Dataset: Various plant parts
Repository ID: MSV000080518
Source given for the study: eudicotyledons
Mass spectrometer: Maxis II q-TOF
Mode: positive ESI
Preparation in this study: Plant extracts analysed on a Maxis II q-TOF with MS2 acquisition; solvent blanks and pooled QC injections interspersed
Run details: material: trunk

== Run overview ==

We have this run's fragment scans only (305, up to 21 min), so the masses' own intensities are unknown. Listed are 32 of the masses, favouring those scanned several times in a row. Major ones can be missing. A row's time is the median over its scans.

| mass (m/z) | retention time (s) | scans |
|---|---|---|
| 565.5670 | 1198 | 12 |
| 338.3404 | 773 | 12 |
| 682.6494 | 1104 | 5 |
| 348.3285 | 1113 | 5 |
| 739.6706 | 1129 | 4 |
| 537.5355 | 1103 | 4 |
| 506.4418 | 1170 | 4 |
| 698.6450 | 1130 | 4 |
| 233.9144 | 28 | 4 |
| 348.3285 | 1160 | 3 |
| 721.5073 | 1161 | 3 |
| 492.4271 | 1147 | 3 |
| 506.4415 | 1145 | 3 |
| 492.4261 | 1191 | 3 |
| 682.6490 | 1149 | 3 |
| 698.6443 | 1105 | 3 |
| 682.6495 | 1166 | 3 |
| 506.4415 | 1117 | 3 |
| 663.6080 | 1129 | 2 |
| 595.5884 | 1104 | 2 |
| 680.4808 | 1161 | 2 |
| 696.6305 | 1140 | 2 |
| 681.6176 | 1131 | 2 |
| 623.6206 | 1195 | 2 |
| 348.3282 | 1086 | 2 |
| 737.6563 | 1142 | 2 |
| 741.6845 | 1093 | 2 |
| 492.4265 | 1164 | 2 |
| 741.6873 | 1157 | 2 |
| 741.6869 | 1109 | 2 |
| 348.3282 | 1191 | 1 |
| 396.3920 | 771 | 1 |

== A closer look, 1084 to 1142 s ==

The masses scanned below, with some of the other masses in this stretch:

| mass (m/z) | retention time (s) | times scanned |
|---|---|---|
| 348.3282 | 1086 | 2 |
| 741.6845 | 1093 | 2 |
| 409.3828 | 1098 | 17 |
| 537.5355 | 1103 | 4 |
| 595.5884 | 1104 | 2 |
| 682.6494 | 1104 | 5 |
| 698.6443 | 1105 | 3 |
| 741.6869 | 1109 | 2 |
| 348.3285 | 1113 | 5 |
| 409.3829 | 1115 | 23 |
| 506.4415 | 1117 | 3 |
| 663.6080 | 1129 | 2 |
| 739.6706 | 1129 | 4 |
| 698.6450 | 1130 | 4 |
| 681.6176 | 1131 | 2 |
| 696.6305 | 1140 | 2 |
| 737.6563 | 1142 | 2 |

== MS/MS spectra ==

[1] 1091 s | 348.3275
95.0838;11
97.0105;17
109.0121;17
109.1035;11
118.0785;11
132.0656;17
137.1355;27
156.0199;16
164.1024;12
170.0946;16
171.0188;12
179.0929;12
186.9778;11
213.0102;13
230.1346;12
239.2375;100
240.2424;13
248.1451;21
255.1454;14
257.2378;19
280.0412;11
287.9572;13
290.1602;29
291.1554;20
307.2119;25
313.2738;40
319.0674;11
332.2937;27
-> Tentative composition C23H42NO+. Some main peaks are unassigned, so the spectrum may be mixed.

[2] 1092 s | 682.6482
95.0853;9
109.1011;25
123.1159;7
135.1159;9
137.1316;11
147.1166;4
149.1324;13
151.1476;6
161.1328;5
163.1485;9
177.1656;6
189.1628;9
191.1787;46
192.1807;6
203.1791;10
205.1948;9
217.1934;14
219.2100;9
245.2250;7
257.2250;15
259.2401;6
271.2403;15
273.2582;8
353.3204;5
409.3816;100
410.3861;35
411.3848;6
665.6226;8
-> Ion C46H84NO2+, likely [M+NH4]+ of C46H80O2; structure open. A better scan would help confirm this. Confidence 0.88.
Peak assignments:
- 665.6226 C46H81O2+ (loss of NH3)
- 409.3816 C30H49+
- 353.3204 C26H41+
- 273.2582 C20H33+
- 271.2403 C20H31+
- 259.2401 C19H31+
- 257.2250 C19H29+
- 245.2250 C18H29+
- 219.2100 C16H27+
- 217.1934 C16H25+
- 205.1948 C15H25+
- 203.1791 C15H23+
- 191.1787 C14H23+
- 189.1628 C14H21+
- 163.1485 C12H19+
- 161.1328 C12H17+
- 151.1476 C11H19+
- 149.1324 C11H17+
- 147.1166 C11H15+
- 137.1316 C10H17+
- 135.1159 C10H15+
- 123.1159 C9H15+
- 109.1011 C8H13+
- 95.0853 C7H11+

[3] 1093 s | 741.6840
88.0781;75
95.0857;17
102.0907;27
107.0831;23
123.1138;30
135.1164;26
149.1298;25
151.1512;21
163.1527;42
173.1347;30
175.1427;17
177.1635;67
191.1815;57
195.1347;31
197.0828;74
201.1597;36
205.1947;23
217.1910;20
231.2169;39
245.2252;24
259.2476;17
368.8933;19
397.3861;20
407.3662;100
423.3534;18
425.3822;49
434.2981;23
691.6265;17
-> No confident match or formula.

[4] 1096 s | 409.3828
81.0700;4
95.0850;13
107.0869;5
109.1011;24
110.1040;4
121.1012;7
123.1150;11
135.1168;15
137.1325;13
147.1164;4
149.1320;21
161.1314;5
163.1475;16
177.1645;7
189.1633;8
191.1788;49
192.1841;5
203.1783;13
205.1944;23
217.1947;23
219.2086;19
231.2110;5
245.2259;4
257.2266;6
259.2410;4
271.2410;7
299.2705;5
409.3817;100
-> Composition C30H49+; not identified further. Confidence 1.00.
Peak assignments:
- 409.3817 C30H49+ precursor
- 299.2705 C22H35+
- 271.2410 C20H31+
- 259.2410 C19H31+
- 257.2266 C19H29+
- 245.2259 C18H29+
- 231.2110 C17H27+
- 219.2086 C16H27+
- 217.1947 C16H25+
- 205.1944 C15H25+
- 203.1783 C15H23+
- 191.1788 C14H23+
- 189.1633 C14H21+
- 177.1645 C13H21+
- 163.1475 C12H19+
- 161.1314 C12H17+
- 149.1320 C11H17+
- 147.1164 C11H15+
- 137.1325 C10H17+
- 135.1168 C10H15+
- 123.1150 C9H15+
- 121.1012 C9H13+
- 109.1011 C8H13+
- 107.0869 C8H11+
- 95.0850 C7H11+
- 81.0700 C6H9+

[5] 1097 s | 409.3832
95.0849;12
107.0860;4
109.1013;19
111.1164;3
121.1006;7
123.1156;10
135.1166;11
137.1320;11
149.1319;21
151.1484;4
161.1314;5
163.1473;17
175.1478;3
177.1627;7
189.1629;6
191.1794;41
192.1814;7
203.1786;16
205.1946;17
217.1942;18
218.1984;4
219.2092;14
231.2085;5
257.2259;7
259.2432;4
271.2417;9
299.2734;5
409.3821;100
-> Composition C30H49+; not identified further. May be an in-source fragment. Confidence 1.00.
Peak assignments:
- 409.3821 C30H49+ precursor
- 299.2734 C22H35+
- 271.2417 C20H31+
- 259.2432 C19H31+
- 257.2259 C19H29+
- 231.2085 C17H27+
- 219.2092 C16H27+
- 217.1942 C16H25+
- 205.1946 C15H25+
- 203.1786 C15H23+
- 191.1794 C14H23+
- 189.1629 C14H21+
- 177.1627 C13H21+
- 175.1478 C13H19+
- 163.1473 C12H19+
- 161.1314 C12H17+
- 151.1484 C11H19+
- 149.1319 C11H17+
- 137.1320 C10H17+
- 135.1166 C10H15+
- 123.1156 C9H15+
- 121.1006 C9H13+
- 111.1164 C8H15+
- 109.1013 C8H13+
- 107.0860 C8H11+
- 95.0849 C7H11+

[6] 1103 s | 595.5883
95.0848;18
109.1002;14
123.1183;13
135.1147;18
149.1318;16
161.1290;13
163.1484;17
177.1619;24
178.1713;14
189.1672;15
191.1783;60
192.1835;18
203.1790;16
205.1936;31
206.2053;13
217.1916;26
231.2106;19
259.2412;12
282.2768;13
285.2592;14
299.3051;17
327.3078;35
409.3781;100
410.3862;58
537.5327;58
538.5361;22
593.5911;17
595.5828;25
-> Fragments with one fitting formula: 163.1484 C12H19+, 123.1183 C9H15+.

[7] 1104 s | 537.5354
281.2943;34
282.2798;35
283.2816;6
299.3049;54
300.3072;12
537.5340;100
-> [M+H]+ of C34H68N2O2; a weak lead is N-[2-(hexadecanoylamino)ethyl]hexadecanamide, CCCCCCCCCCCCCCCC(=O)NCCNC(=O)CCCCCCCCCCCCCCC or something close to it. Confidence 0.67.
Peak assignments:
- 537.5340 C34H69N2O2+ precursor
- 299.3049 C18H39N2O+
- 282.2798 C18H36NO+
- 281.2943 C18H37N2+

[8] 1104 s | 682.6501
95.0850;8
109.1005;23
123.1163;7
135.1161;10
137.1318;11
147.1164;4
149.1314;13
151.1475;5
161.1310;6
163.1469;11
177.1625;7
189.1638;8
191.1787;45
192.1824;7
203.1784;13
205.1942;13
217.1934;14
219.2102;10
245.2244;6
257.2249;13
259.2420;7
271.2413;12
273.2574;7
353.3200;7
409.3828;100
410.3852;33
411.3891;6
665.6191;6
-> Ion C46H84NO2+, likely [M+NH4]+ of C46H80O2; structure open. Confidence 0.93.
Peak assignments:
- 665.6191 C46H81O2+ (loss of NH3)
- 409.3828 C30H49+
- 353.3200 C26H41+
- 273.2574 C20H33+
- 271.2413 C20H31+
- 259.2420 C19H31+
- 257.2249 C19H29+
- 245.2244 C18H29+
- 219.2102 C16H27+
- 217.1934 C16H25+
- 205.1942 C15H25+
- 203.1784 C15H23+
- 191.1787 C14H23+
- 189.1638 C14H21+
- 177.1625 C13H21+
- 163.1469 C12H19+
- 161.1310 C12H17+
- 151.1475 C11H19+
- 149.1314 C11H17+
- 147.1164 C11H15+
- 137.1318 C10H17+
- 135.1161 C10H15+
- 123.1163 C9H15+
- 109.1005 C8H13+
- 95.0850 C7H11+

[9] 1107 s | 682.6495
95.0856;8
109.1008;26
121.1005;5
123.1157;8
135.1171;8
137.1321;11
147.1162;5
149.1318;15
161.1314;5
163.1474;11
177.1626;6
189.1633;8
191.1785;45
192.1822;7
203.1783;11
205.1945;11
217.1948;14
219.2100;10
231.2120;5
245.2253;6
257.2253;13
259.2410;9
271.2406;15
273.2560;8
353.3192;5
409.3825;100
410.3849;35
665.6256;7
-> Ion C46H84NO2+, likely [M+NH4]+ of C46H80O2; structure open. Confidence 0.93.
Peak assignments:
- 665.6256 C46H81O2+ (loss of NH3)
- 409.3825 C30H49+
- 353.3192 C26H41+
- 273.2560 C20H33+
- 271.2406 C20H31+
- 259.2410 C19H31+
- 257.2253 C19H29+
- 245.2253 C18H29+
- 231.2120 C17H27+
- 219.2100 C16H27+
- 217.1948 C16H25+
- 205.1945 C15H25+
- 203.1783 C15H23+
- 191.1785 C14H23+
- 189.1633 C14H21+
- 177.1626 C13H21+
- 163.1474 C12H19+
- 161.1314 C12H17+
- 149.1318 C11H17+
- 147.1162 C11H15+
- 137.1321 C10H17+
- 135.1171 C10H15+
- 123.1157 C9H15+
- 121.1005 C9H13+
- 109.1008 C8H13+
- 95.0856 C7H11+

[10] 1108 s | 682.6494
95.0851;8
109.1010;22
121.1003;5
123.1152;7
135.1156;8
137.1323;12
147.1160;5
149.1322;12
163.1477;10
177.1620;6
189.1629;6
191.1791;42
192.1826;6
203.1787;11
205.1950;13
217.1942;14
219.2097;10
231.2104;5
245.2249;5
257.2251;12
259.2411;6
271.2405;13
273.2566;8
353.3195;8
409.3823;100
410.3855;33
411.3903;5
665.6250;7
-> Ion C46H84NO2+, likely [M+NH4]+ of C46H80O2; structure open. Confidence 0.93.
Peak assignments:
- 665.6250 C46H81O2+ (loss of NH3)
- 409.3823 C30H49+
- 353.3195 C26H41+
- 273.2566 C20H33+
- 271.2405 C20H31+
- 259.2411 C19H31+
- 257.2251 C19H29+
- 245.2249 C18H29+
- 231.2104 C17H27+
- 219.2097 C16H27+
- 217.1942 C16H25+
- 205.1950 C15H25+
- 203.1787 C15H23+
- 191.1791 C14H23+
- 189.1629 C14H21+
- 177.1620 C13H21+
- 163.1477 C12H19+
- 149.1322 C11H17+
- 147.1160 C11H15+
- 137.1323 C10H17+
- 135.1156 C10H15+
- 123.1152 C9H15+
- 121.1003 C9H13+
- 109.1010 C8H13+
- 95.0851 C7H11+

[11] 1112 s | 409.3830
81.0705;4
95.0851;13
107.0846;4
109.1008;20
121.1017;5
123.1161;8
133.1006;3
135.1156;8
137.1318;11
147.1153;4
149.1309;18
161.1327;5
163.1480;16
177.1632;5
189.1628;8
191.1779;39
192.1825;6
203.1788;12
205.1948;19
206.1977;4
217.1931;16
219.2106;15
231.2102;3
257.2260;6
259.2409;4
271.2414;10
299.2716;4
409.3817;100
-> Composition C30H49+; not identified further. Confidence 1.00.
Peak assignments:
- 409.3817 C30H49+ precursor
- 299.2716 C22H35+
- 271.2414 C20H31+
- 259.2409 C19H31+
- 257.2260 C19H29+
- 231.2102 C17H27+
- 219.2106 C16H27+
- 217.1931 C16H25+
- 205.1948 C15H25+
- 203.1788 C15H23+
- 191.1779 C14H23+
- 189.1628 C14H21+
- 177.1632 C13H21+
- 163.1480 C12H19+
- 161.1327 C12H17+
- 149.1309 C11H17+
- 147.1153 C11H15+
- 137.1318 C10H17+
- 135.1156 C10H15+
- 133.1006 C10H13+
- 123.1161 C9H15+
- 121.1017 C9H13+
- 109.1008 C8H13+
- 107.0846 C8H11+
- 95.0851 C7H11+
- 81.0705 C6H9+

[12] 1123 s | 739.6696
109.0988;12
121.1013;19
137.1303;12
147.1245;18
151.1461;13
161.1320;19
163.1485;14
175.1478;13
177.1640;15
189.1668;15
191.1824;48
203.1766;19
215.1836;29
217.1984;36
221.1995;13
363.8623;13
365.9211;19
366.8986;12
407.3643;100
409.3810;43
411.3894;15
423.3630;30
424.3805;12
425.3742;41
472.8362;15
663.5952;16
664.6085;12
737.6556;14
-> Composition C48H87N2O3+; not identified further. Another ion of the same compound would help confirm this. Confidence 0.91.
Peak assignments:
- 664.6085 C45H78NO2+ (loss of C3H9NO)
- 423.3630 C30H47O+
- 411.3894 C25H51N2O2+
- 221.1995 C14H25N2+
- 177.1640 C13H21+
- 175.1478 C13H19+
- 163.1485 C12H19+
- 161.1320 C12H17+
- 151.1461 C11H19+
- 137.1303 C10H17+
- 121.1013 C9H13+

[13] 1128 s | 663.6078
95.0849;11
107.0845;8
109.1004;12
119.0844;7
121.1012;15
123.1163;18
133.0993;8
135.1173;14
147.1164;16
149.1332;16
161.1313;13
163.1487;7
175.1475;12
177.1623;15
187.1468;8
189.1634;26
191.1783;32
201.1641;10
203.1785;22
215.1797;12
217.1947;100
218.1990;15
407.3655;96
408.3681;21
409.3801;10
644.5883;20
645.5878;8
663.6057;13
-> Composition C46H79O2+; not identified further. Confidence 0.92.
Peak assignments:
- 663.6057 C46H79O2+ precursor
- 645.5878 C46H77O+ (loss of H2O)
- 409.3801 C30H49+
- 407.3655 C30H47+
- 217.1947 C16H25+
- 215.1797 C16H23+
- 203.1785 C15H23+
- 201.1641 C15H21+
- 191.1783 C14H23+
- 189.1634 C14H21+
- 187.1468 C14H19+
- 177.1623 C13H21+
- 175.1475 C13H19+
- 163.1487 C12H19+
- 161.1313 C12H17+
- 149.1332 C11H17+
- 147.1164 C11H15+
- 135.1173 C10H15+
- 133.0993 C10H13+
- 123.1163 C9H15+
- 121.1012 C9H13+
- 119.0844 C9H11+
- 109.1004 C8H13+
- 107.0845 C8H11+
- 95.0849 C7H11+

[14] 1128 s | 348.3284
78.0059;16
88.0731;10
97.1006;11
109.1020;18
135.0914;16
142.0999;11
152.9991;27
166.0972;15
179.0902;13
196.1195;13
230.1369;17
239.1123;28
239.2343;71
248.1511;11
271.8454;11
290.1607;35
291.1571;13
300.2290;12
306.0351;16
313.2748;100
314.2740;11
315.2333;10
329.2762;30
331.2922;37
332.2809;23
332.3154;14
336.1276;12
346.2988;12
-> Fragments with one fitting formula: 109.1020 C8H13+, 97.1006 C7H13+.

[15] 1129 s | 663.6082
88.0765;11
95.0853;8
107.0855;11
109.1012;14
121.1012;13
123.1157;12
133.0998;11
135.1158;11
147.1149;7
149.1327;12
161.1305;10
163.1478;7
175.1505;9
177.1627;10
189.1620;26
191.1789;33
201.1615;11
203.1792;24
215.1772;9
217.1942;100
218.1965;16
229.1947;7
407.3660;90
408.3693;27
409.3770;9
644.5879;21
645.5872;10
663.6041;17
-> Composition C46H79O2+; not identified further. Confidence 0.92.
Peak assignments:
- 663.6041 C46H79O2+ precursor
- 407.3660 C30H47+
- 229.1947 C17H25+
- 217.1942 C16H25+
- 215.1772 C16H23+
- 203.1792 C15H23+
- 201.1615 C15H21+
- 191.1789 C14H23+
- 189.1620 C14H21+
- 177.1627 C13H21+
- 163.1478 C12H19+
- 161.1305 C12H17+
- 149.1327 C11H17+
- 147.1149 C11H15+
- 135.1158 C10H15+
- 133.0998 C10H13+
- 123.1157 C9H15+
- 121.1012 C9H13+
- 109.1012 C8H13+
- 107.0855 C8H11+
- 95.0853 C7H11+

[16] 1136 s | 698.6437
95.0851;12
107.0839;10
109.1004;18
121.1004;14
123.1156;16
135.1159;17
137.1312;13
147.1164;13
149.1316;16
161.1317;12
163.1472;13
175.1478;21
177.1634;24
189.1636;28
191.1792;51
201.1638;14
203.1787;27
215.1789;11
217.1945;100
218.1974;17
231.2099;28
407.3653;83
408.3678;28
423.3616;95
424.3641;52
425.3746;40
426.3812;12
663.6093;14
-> Ion C46H84NO3+, likely [M+NH4]+ of C46H80O3; structure open. Confidence 0.84.
Peak assignments:
- 663.6093 C46H79O2+ (loss of H2O + NH3)
- 425.3746 C30H49O+
- 231.2099 C17H27+
- 217.1945 C16H25+
- 215.1789 C16H23+
- 203.1787 C15H23+
- 201.1638 C15H21+
- 191.1792 C14H23+
- 189.1636 C14H21+
- 177.1634 C13H21+
- 175.1478 C13H19+
- 163.1472 C12H19+
- 161.1317 C12H17+
- 149.1316 C11H17+
- 147.1164 C11H15+
- 137.1312 C10H17+
- 135.1159 C10H15+
- 123.1156 C9H15+
- 121.1004 C9H13+
- 109.1004 C8H13+
- 107.0839 C8H11+
- 95.0851 C7H11+
Candidates for C46H80O3 [M+NH4]+, with the chance of each:
- C=C(C)C1CCC2(C)CCC3(C)C(CCC4C5(C)C(OC(=O)CCCCCCCCCCCCCCC)CC(O)C(C)(C)C5CCC43C)C12 (0.08)
- C=C(C)C1CCC2(C)C(OC(=O)CCCCCCCCCCCCCCC)CC3(C)C(CCC4C5(C)CCC(O)C(C)(C)C5CCC43C)C12 (0.04)
- other (0.88)

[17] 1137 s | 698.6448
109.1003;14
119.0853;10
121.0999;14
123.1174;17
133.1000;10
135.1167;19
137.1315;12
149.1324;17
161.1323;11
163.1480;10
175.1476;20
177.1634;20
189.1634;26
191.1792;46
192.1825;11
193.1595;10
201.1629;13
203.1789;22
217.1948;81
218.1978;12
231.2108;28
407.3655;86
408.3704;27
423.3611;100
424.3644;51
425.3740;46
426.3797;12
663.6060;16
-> Ion C46H84NO3+, likely [M+NH4]+ of C46H80O3; structure open. Confidence 0.84. Likely class: Prenol lipids.
Peak assignments:
- 663.6060 C46H79O2+ (loss of H2O + NH3)
- 425.3740 C30H49O+
- 231.2108 C17H27+
- 217.1948 C16H25+
- 203.1789 C15H23+
- 201.1629 C15H21+
- 193.1595 C13H21O+
- 191.1792 C14H23+
- 189.1634 C14H21+
- 177.1634 C13H21+
- 175.1476 C13H19+
- 163.1480 C12H19+
- 161.1323 C12H17+
- 149.1324 C11H17+
- 137.1315 C10H17+
- 135.1167 C10H15+
- 133.1000 C10H13+
- 123.1174 C9H15+
- 121.0999 C9H13+
- 119.0853 C9H11+
- 109.1003 C8H13+
Candidates for C46H80O3 [M+NH4]+, with the chance of each:
- C=C(C)C1CCC2(C)CCC3(C)C(CCC4C5(C)C(OC(=O)CCCCCCCCCCCCCCC)CC(O)C(C)(C)C5CCC43C)C12 (0.08)
- C=C(C)C1CCC2(C)C(OC(=O)CCCCCCCCCCCCCCC)CC3(C)C(CCC4C5(C)CCC(O)C(C)(C)C5CCC43C)C12 (0.04)
- other (0.88)

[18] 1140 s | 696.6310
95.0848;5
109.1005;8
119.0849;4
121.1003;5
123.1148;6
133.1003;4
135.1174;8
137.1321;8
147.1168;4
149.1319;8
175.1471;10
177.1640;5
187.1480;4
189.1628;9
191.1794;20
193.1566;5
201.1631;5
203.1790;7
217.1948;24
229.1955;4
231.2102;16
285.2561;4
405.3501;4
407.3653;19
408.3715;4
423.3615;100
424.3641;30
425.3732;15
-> Fragments with one fitting formula: 135.1174 C10H15+. Tentative formulas, best first: C46H82NO3+ 0.46.

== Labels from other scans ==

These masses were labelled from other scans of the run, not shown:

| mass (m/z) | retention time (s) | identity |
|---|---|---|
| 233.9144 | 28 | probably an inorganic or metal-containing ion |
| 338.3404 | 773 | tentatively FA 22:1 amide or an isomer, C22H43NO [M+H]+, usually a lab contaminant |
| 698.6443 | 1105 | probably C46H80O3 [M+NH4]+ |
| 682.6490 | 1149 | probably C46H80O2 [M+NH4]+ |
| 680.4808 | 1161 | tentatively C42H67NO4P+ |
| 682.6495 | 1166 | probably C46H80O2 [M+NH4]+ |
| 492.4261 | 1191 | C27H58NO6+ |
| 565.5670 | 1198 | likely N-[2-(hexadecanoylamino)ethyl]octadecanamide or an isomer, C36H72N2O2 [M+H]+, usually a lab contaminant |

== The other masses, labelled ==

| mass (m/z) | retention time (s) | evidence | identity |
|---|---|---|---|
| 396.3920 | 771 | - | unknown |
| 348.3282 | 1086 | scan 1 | tentatively C23H42NO+ (the spectrum may be mixed) |
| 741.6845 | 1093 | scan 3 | unknown |
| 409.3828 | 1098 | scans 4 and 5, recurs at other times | C30H49+ (perhaps background, or a peak's tail) |
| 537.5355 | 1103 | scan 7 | tentatively N-[2-(hexadecanoylamino)ethyl]hexadecanamide or an isomer, C34H68N2O2 [M+H]+, usually a lab contaminant |
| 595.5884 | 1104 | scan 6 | unknown |
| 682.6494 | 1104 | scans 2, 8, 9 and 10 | probably C46H80O2 [M+NH4]+ |
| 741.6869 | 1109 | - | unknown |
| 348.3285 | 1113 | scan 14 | unknown |
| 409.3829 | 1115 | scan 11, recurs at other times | C30H49+ (perhaps background, or a peak's tail) |
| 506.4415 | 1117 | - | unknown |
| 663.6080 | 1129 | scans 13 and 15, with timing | probably [M+H-H2O]+ of the molecule that gives 698.6450 (C46H80O3) |
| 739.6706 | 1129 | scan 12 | probably C48H87N2O3+ |
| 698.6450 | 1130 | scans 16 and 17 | probably C46H80O3 [M+NH4]+ |
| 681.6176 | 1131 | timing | probably [M+H]+ of the molecule that gives 698.6450 (C46H80O3) |
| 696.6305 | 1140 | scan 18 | unknown |
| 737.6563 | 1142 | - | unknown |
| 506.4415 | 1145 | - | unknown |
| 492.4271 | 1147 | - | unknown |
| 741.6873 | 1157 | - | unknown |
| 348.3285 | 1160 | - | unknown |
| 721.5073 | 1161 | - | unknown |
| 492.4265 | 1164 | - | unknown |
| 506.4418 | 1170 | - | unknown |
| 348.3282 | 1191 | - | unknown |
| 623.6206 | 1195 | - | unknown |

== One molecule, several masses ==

- At 1130 s, 3 masses probably come from one molecule, C46H80O3: 698.6450 [M+NH4]+, 681.6176 [M+H]+ and 663.6080 [M+H-H2O]+.